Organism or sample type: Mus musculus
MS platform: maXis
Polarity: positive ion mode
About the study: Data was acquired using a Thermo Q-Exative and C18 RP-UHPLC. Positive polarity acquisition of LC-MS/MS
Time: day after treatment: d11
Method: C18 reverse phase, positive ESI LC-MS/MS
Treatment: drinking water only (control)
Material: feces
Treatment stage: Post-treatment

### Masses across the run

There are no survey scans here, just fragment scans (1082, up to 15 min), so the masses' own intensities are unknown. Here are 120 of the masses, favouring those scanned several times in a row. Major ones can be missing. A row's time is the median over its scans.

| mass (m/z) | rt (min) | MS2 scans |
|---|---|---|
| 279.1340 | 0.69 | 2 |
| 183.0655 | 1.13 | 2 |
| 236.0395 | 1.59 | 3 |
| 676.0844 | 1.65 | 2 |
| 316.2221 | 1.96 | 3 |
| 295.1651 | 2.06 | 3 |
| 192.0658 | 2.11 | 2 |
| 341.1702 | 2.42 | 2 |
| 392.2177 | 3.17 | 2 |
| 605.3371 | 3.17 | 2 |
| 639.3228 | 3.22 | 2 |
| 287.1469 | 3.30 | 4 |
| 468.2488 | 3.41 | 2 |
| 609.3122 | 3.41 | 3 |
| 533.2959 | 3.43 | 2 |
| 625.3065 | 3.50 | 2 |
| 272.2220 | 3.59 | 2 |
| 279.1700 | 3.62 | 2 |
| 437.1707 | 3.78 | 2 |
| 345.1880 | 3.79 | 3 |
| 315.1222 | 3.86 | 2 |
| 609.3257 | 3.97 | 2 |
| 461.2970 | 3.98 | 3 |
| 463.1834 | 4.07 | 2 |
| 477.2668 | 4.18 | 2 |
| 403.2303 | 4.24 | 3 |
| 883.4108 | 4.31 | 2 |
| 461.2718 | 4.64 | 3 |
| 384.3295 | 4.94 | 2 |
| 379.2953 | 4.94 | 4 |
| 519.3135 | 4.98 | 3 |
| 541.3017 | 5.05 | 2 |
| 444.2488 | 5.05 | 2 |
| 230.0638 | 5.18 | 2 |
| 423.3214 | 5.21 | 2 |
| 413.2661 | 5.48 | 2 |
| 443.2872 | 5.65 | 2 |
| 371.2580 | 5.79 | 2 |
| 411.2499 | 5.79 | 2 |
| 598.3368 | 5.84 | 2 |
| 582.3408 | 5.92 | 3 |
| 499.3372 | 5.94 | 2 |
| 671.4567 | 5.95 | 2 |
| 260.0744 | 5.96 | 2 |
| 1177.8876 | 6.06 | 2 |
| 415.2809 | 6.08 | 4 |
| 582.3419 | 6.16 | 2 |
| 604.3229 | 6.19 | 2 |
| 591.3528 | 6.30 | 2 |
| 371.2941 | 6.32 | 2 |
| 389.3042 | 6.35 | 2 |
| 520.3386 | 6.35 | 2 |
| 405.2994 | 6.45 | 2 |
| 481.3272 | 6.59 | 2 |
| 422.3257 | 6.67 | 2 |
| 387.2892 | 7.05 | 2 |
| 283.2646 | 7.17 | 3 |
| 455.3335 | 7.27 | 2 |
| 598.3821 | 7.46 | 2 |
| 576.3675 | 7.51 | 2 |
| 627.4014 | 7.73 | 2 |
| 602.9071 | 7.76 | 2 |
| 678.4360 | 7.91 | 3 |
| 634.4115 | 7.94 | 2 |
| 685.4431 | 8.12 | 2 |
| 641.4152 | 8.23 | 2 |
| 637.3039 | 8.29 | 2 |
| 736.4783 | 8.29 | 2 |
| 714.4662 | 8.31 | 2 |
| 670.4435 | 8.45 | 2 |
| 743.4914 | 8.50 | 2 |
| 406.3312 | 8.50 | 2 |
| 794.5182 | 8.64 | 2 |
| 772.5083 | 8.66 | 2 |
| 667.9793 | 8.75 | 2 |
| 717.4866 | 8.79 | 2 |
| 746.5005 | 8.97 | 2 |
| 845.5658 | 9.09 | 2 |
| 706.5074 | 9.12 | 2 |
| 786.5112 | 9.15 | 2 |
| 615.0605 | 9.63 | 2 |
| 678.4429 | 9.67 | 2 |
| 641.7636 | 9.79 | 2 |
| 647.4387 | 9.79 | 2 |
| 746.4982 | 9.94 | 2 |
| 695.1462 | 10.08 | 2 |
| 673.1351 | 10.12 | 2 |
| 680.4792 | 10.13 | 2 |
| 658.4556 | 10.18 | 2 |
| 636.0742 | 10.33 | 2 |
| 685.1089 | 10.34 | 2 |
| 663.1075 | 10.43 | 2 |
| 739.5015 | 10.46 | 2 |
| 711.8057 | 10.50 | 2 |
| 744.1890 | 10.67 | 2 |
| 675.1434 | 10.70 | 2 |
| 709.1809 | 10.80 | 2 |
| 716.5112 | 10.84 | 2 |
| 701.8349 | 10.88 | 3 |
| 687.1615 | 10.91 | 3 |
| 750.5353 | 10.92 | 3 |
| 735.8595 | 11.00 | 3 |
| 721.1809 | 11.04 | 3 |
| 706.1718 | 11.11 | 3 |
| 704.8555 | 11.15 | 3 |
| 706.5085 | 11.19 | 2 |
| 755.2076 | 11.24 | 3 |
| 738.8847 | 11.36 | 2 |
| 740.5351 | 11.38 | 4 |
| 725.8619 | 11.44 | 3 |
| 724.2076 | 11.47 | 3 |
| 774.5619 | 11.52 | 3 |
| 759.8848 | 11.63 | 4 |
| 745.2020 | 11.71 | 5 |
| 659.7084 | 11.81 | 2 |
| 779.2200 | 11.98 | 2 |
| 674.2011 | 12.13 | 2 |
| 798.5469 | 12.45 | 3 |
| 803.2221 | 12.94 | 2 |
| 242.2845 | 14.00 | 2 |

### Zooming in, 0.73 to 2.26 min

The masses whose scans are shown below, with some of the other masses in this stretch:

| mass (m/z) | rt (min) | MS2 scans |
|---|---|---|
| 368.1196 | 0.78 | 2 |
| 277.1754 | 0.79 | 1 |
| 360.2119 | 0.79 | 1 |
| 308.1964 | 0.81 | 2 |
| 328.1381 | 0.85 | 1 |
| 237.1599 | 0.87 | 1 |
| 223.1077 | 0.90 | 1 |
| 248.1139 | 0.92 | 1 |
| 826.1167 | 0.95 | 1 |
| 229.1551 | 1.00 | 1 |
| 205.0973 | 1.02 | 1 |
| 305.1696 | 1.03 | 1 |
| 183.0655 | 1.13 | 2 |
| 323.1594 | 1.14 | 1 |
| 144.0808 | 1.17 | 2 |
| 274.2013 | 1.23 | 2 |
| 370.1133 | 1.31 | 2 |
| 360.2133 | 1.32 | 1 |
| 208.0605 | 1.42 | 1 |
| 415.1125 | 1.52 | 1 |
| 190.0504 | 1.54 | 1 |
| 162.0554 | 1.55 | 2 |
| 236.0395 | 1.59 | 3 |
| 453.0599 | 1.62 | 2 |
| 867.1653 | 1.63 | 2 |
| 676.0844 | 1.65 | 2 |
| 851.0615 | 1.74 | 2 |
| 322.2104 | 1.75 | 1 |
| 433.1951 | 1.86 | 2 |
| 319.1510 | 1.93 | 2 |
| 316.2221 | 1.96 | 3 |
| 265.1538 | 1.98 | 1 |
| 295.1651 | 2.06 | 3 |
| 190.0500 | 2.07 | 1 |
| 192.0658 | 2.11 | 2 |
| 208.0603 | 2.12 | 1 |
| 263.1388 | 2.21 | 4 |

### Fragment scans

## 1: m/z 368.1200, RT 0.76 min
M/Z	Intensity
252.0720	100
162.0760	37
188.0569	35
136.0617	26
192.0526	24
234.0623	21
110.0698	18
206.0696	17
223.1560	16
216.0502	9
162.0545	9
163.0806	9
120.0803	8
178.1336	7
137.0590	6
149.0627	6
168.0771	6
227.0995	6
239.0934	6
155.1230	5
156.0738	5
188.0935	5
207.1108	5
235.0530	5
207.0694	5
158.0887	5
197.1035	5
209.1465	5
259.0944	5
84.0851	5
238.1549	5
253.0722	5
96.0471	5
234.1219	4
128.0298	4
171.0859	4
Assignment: C14H18N5O7+; most likely C14H17N5O7 as [M+H]+. No structure assigned. Estimated probability 0.94. Likely class: Purine nucleosides.
Structure candidates for C14H17N5O7 [M+H]+, most likely first:
  O=C(O)CC(Nc1ncnc2c1ncn2C1CC(O)C(CO)O1)C(=O)O (in silico) (22%)
  none of these (78%)
Annotated peaks:
  m/z 120.0803 C8H10N+
  m/z 136.0617 C5H6N5+
  m/z 137.0590 C8H9O2+
  m/z 162.0545 C9H8NO2+
  m/z 168.0771 C7H10N3O2+
  m/z 178.1336 C10H16N3+
  m/z 188.0569 C8H6N5O+
  m/z 192.0526 C9H8N2O3+•
  m/z 197.1035 C8H13N4O2+
  m/z 252.0720 C9H10N5O4+
  m/z 253.0722 C13H9N4O2+

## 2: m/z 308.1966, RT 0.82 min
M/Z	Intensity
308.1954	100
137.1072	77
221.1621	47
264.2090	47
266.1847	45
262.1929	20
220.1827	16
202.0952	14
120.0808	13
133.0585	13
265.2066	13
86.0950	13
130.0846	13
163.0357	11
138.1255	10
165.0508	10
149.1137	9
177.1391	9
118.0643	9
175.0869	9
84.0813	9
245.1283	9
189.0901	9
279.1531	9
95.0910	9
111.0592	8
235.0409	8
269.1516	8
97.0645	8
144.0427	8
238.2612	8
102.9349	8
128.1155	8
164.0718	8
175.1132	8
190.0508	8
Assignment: C16H26N3O3+; most likely C16H25N3O3 as [M+H]+. No structure assigned.

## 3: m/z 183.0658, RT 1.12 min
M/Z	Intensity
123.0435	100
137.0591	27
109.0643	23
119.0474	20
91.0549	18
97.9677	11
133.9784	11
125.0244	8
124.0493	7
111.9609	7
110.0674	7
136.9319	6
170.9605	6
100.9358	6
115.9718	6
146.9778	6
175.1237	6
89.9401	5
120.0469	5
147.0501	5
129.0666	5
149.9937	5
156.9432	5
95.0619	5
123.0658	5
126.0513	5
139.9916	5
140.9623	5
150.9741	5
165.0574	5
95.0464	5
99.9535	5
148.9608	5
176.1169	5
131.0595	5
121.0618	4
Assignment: Composition C9H11O4+; not identified further. Estimated probability 0.99.
Annotated peaks:
  m/z 91.0549 C7H7+
  m/z 109.0643 C7H9O+
  m/z 123.0435 C7H7O2+
  m/z 137.0591 C8H9O2+

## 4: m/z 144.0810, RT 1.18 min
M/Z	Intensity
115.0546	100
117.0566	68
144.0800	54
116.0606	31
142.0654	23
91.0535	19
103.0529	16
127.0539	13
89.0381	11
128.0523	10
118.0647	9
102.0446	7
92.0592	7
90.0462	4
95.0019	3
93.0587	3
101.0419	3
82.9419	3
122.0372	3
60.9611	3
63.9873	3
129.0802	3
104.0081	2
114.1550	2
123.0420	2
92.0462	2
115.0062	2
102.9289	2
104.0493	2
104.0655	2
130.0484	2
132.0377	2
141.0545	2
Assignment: Composition C10H10N+; not identified further. Estimated probability 1.00. Likely class: Indoles and derivatives.
Annotated peaks:
  m/z 89.0381 C7H5+
  m/z 91.0535 C7H7+
  m/z 103.0529 C8H7+
  m/z 115.0546 C9H7+
  m/z 117.0566 C8H7N+•
  m/z 127.0539 C10H7+
  m/z 144.0800 precursor

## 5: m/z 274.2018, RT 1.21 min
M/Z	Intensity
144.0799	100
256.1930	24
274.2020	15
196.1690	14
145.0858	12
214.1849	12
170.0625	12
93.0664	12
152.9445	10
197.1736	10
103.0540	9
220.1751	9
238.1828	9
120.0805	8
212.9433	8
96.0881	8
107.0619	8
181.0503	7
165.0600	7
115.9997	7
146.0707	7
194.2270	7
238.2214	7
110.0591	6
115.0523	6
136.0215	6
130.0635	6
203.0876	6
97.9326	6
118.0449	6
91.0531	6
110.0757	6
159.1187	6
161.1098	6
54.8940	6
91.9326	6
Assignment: Best ion formula, uncertain: C14H28NO4+. This scan alone may not settle the call. Estimated probability 0.78.
Annotated peaks:
  m/z 91.0531 C7H7+
  m/z 103.0540 C8H7+
  m/z 110.0591 C6H8NO+
  m/z 120.0805 C8H10N+
  m/z 144.0799 C10H10N+
  m/z 196.1690 C12H22NO+
  m/z 274.2020 precursor

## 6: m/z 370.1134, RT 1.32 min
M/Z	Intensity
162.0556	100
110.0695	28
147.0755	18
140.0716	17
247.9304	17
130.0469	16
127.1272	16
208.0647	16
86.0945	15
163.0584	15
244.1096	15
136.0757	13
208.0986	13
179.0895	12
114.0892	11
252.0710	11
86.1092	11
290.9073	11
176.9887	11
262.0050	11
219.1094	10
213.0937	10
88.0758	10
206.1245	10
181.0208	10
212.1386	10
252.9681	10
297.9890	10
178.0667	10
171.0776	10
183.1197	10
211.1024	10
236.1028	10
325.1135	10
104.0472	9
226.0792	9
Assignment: Best ion formula, uncertain: C16H20NO9+. This scan alone may not settle the call.

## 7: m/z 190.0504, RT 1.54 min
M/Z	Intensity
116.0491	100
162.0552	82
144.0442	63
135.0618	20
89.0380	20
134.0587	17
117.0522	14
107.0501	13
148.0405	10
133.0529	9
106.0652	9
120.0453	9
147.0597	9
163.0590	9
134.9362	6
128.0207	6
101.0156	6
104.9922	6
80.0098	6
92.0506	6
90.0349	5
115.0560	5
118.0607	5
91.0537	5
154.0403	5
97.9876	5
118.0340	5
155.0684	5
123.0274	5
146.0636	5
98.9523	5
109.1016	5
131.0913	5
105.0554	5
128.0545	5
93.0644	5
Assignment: Composition C10H8NO3+; not identified further. This scan alone may not settle the call. Estimated probability 0.98.
Annotated peaks:
  m/z 89.0380 C7H5+
  m/z 91.0537 C7H7+
  m/z 97.9876 C3NO3+
  m/z 106.0652 C7H8N+
  m/z 116.0491 C8H6N+
  m/z 134.0587 C8H8NO+
  m/z 144.0442 C9H6NO+
  m/z 162.0552 C9H8NO2+

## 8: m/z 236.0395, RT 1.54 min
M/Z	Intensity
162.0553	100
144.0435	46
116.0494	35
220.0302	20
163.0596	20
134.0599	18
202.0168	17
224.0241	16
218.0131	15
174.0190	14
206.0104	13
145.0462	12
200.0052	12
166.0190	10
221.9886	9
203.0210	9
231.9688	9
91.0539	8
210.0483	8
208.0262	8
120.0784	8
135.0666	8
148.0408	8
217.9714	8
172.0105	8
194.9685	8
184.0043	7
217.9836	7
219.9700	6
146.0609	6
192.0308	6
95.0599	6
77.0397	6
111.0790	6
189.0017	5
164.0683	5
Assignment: By mass alone: 116.0494 C8H6N+. Formula: undetermined. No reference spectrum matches.

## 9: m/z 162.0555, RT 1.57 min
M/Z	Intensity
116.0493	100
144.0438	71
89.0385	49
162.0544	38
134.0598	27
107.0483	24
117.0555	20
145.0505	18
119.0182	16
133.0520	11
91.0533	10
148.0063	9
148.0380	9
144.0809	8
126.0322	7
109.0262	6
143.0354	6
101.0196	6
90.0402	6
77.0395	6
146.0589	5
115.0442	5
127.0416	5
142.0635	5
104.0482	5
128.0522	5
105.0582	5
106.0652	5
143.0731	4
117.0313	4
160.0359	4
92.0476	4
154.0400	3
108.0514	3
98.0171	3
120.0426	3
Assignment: Composition C9H8NO2+; not identified further. Estimated probability 1.00. Likely class: Quinolines and derivatives.
Annotated peaks:
  m/z 89.0385 C7H5+
  m/z 91.0533 C7H7+
  m/z 104.0482 C7H6N+
  m/z 106.0652 C7H8N+
  m/z 107.0483 C7H7O+
  m/z 116.0493 C8H6N+
  m/z 133.0520 C8H7NO+•
  m/z 134.0598 C8H8NO+
  m/z 144.0438 C9H6NO+
  m/z 148.0380 C8H6NO2+
  m/z 162.0544 precursor

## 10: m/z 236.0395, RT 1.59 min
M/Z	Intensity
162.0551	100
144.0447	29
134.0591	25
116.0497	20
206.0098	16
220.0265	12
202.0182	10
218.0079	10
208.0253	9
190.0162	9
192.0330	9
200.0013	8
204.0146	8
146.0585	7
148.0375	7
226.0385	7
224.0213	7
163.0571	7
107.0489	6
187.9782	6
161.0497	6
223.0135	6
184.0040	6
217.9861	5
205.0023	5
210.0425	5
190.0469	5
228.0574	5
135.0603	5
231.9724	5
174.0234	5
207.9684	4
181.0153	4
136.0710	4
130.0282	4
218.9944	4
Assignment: By mass alone: 116.0497 C8H6N+. Formula: undetermined. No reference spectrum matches.

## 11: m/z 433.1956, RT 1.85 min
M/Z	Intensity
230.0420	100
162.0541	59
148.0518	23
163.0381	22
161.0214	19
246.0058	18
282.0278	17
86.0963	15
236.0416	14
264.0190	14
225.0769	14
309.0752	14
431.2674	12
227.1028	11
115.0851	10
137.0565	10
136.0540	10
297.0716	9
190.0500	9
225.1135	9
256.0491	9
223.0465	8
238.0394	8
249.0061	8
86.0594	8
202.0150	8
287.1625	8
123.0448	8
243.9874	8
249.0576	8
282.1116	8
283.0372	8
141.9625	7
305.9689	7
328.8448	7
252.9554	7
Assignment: Best ion formula, uncertain: C22H29N2O7+. This scan alone may not settle the call. Estimated probability 0.58.
Annotated peaks:
  m/z 86.0594 C4H8NO+
  m/z 86.0963 C5H12N+
  m/z 148.0518 C9H8O2+•
  m/z 162.0541 C9H8NO2+
  m/z 163.0381 C9H7O3+
  m/z 190.0500 C10H8NO3+
  m/z 225.0769 C14H11NO2+•
  m/z 227.1028 C10H15N2O4+
  m/z 230.0420 C9H10O7+•
  m/z 236.0416 C10H8N2O5+•
  m/z 282.1116 C17H16NO3+
  m/z 287.1625 C18H23O3+
  m/z 297.0716 C12H13N2O7+

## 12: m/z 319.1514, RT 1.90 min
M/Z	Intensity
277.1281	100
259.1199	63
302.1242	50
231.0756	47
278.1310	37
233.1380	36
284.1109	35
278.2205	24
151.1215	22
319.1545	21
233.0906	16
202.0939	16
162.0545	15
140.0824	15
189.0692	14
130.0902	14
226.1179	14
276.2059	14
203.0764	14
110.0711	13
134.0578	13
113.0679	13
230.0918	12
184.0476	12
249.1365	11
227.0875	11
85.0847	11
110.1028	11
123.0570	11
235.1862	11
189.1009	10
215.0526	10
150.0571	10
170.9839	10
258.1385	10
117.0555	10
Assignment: C14H19N6O3+; most likely C14H18N6O3 as [M+H]+. No structure assigned. This scan alone may not settle the call. Estimated probability 0.72.
Annotated peaks:
  m/z 110.0711 C5H8N3+
  m/z 134.0578 C6H6N4+•
  m/z 162.0545 C9H8NO2+
  m/z 189.1009 C11H13N2O+
  m/z 226.1179 C10H16N3O3+
  m/z 227.0875 C7H11N6O3+
  m/z 230.0918 C12H12N3O2+
  m/z 231.0756 C12H11N2O3+
  m/z 233.0906 C12H13N2O3+
  m/z 233.1380 C12H17N4O+
  m/z 277.1281 C13H17N4O3+
  m/z 302.1242 C14H16N5O3+

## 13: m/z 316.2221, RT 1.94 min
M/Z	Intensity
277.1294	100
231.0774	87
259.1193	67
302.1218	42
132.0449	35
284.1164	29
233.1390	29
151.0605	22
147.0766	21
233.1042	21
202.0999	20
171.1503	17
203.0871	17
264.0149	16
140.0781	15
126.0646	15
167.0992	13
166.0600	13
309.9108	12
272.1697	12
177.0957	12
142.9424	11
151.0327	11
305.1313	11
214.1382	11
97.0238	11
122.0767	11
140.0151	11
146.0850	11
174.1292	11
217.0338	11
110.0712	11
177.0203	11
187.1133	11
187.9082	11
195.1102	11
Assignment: Formula: undetermined. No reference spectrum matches.

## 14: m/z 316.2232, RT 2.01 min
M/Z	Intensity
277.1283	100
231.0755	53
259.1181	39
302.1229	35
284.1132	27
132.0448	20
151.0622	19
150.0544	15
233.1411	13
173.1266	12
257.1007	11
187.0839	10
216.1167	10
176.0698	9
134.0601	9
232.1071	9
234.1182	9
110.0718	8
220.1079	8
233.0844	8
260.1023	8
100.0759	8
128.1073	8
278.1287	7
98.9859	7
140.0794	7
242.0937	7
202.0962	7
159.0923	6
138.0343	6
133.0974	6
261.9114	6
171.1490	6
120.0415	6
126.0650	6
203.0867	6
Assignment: By mass alone: 171.1490 C9H19N2O+, 128.1073 C7H14NO+, 100.0759 C5H10NO+. Formula: undetermined. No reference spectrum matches.

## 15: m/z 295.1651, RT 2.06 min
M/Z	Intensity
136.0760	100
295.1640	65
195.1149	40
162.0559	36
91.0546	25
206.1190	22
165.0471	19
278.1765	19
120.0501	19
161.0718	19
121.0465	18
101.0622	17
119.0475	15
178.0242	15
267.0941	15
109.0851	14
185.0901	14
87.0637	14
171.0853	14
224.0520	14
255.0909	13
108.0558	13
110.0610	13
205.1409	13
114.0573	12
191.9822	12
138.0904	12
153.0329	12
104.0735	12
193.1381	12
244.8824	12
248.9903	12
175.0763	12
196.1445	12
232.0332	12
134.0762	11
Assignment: Best ion formula, uncertain: C15H23N2O4+. Some main peaks are unassigned, so the spectrum may be mixed.

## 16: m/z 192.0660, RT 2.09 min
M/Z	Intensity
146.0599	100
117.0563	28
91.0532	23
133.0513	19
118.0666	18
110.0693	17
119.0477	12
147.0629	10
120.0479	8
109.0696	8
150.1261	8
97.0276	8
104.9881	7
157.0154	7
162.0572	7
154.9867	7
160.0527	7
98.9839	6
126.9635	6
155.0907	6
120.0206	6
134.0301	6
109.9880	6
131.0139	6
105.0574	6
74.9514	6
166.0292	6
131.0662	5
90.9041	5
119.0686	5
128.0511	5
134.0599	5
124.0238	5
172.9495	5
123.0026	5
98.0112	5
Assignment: C10H10NO3+; most likely C10H9NO3 as [M+H]+. No structure assigned. Estimated probability 0.74. Likely class: Indoles and derivatives.
Structure candidates for C10H9NO3 [M+H]+, most likely first:
  5-hydroxyindole-3-acetic acid, O=C(O)Cc1c[nH]c2ccc(O)cc12 (7%)
  2-(6-hydroxy-1H-indol-3-yl)acetic acid, O=C(O)Cc1c[nH]c2cc(O)ccc12 (6%)
  none of these (87%)
Annotated peaks:
  m/z 91.0532 C7H7+
  m/z 97.0276 C5H5O2+
  m/z 117.0563 C8H7N+•
  m/z 133.0513 C8H7NO+•
  m/z 134.0599 C8H8NO+
  m/z 146.0599 C9H8NO+

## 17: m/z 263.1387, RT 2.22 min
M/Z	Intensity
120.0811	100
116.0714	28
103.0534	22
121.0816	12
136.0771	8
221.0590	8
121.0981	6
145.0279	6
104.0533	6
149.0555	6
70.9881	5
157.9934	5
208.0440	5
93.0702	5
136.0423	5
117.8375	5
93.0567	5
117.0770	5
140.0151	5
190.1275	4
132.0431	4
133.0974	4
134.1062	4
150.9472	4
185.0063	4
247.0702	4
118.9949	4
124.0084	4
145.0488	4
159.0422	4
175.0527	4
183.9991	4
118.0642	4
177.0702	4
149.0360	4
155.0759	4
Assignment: C14H19N2O3+; most likely C14H18N2O3 as [M+H]+. No structure assigned. Estimated probability 0.97. Likely class: Carboxylic acids and derivatives.
Annotated peaks:
  m/z 93.0702 C7H9+
  m/z 103.0534 C8H7+
  m/z 118.0642 C8H8N+
  m/z 120.0811 C8H10N+
  m/z 132.0431 C8H6NO+
  m/z 133.0974 C5H13N2O2+
  m/z 145.0279 C9H5O2+

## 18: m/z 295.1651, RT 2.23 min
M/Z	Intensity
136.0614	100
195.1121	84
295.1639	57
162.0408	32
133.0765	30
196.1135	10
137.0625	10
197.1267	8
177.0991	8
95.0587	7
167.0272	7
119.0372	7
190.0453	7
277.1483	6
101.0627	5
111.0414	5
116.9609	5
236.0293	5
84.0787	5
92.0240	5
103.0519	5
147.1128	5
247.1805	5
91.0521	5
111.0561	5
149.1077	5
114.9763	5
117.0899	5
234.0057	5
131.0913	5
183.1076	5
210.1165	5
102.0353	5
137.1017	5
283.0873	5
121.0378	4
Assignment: Composition C15H23N2O4+; not identified further. This scan alone may not settle the call.

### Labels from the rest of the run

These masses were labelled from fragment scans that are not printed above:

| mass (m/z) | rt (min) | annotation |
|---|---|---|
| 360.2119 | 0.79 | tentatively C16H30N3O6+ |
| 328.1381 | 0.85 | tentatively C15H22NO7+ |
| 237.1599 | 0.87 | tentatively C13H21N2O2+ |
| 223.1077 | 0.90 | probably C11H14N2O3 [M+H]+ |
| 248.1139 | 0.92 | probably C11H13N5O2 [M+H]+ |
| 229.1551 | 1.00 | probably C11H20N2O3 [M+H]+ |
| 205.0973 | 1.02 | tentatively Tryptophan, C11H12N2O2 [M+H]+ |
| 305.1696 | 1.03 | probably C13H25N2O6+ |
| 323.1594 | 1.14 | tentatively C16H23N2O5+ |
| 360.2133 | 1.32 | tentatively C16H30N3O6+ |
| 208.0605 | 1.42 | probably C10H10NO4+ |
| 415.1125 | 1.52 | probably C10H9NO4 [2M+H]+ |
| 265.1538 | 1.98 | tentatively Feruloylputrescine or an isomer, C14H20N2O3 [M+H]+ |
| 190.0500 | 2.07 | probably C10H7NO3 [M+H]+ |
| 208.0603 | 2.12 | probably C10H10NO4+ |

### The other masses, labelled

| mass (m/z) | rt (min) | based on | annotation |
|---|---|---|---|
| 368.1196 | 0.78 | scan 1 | probably C14H17N5O7 [M+H]+ |
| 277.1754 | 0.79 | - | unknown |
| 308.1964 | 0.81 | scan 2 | probably C16H25N3O3 [M+H]+ |
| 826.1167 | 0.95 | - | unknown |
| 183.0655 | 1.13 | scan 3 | C9H11O4+ |
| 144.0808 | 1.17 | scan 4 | C10H10N+ |
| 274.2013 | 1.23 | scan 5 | tentatively C14H28NO4+ |
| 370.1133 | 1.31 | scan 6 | tentatively C16H20NO9+ |
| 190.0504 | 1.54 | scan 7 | probably C10H8NO3+ |
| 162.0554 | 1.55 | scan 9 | C9H8NO2+ |
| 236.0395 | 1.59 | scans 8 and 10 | unknown |
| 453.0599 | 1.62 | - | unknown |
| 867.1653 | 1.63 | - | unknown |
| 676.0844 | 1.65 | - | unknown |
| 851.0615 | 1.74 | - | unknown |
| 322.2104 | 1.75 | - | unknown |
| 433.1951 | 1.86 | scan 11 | tentatively C22H29N2O7+ |
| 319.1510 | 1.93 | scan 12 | probably C14H18N6O3 [M+H]+ |
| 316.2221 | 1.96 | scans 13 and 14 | unknown |
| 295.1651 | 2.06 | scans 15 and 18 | tentatively C15H23N2O4+ (the spectrum may be mixed) |
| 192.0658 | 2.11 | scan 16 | probably C10H9NO3 [M+H]+ |
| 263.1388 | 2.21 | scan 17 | probably C14H18N2O3 [M+H]+ |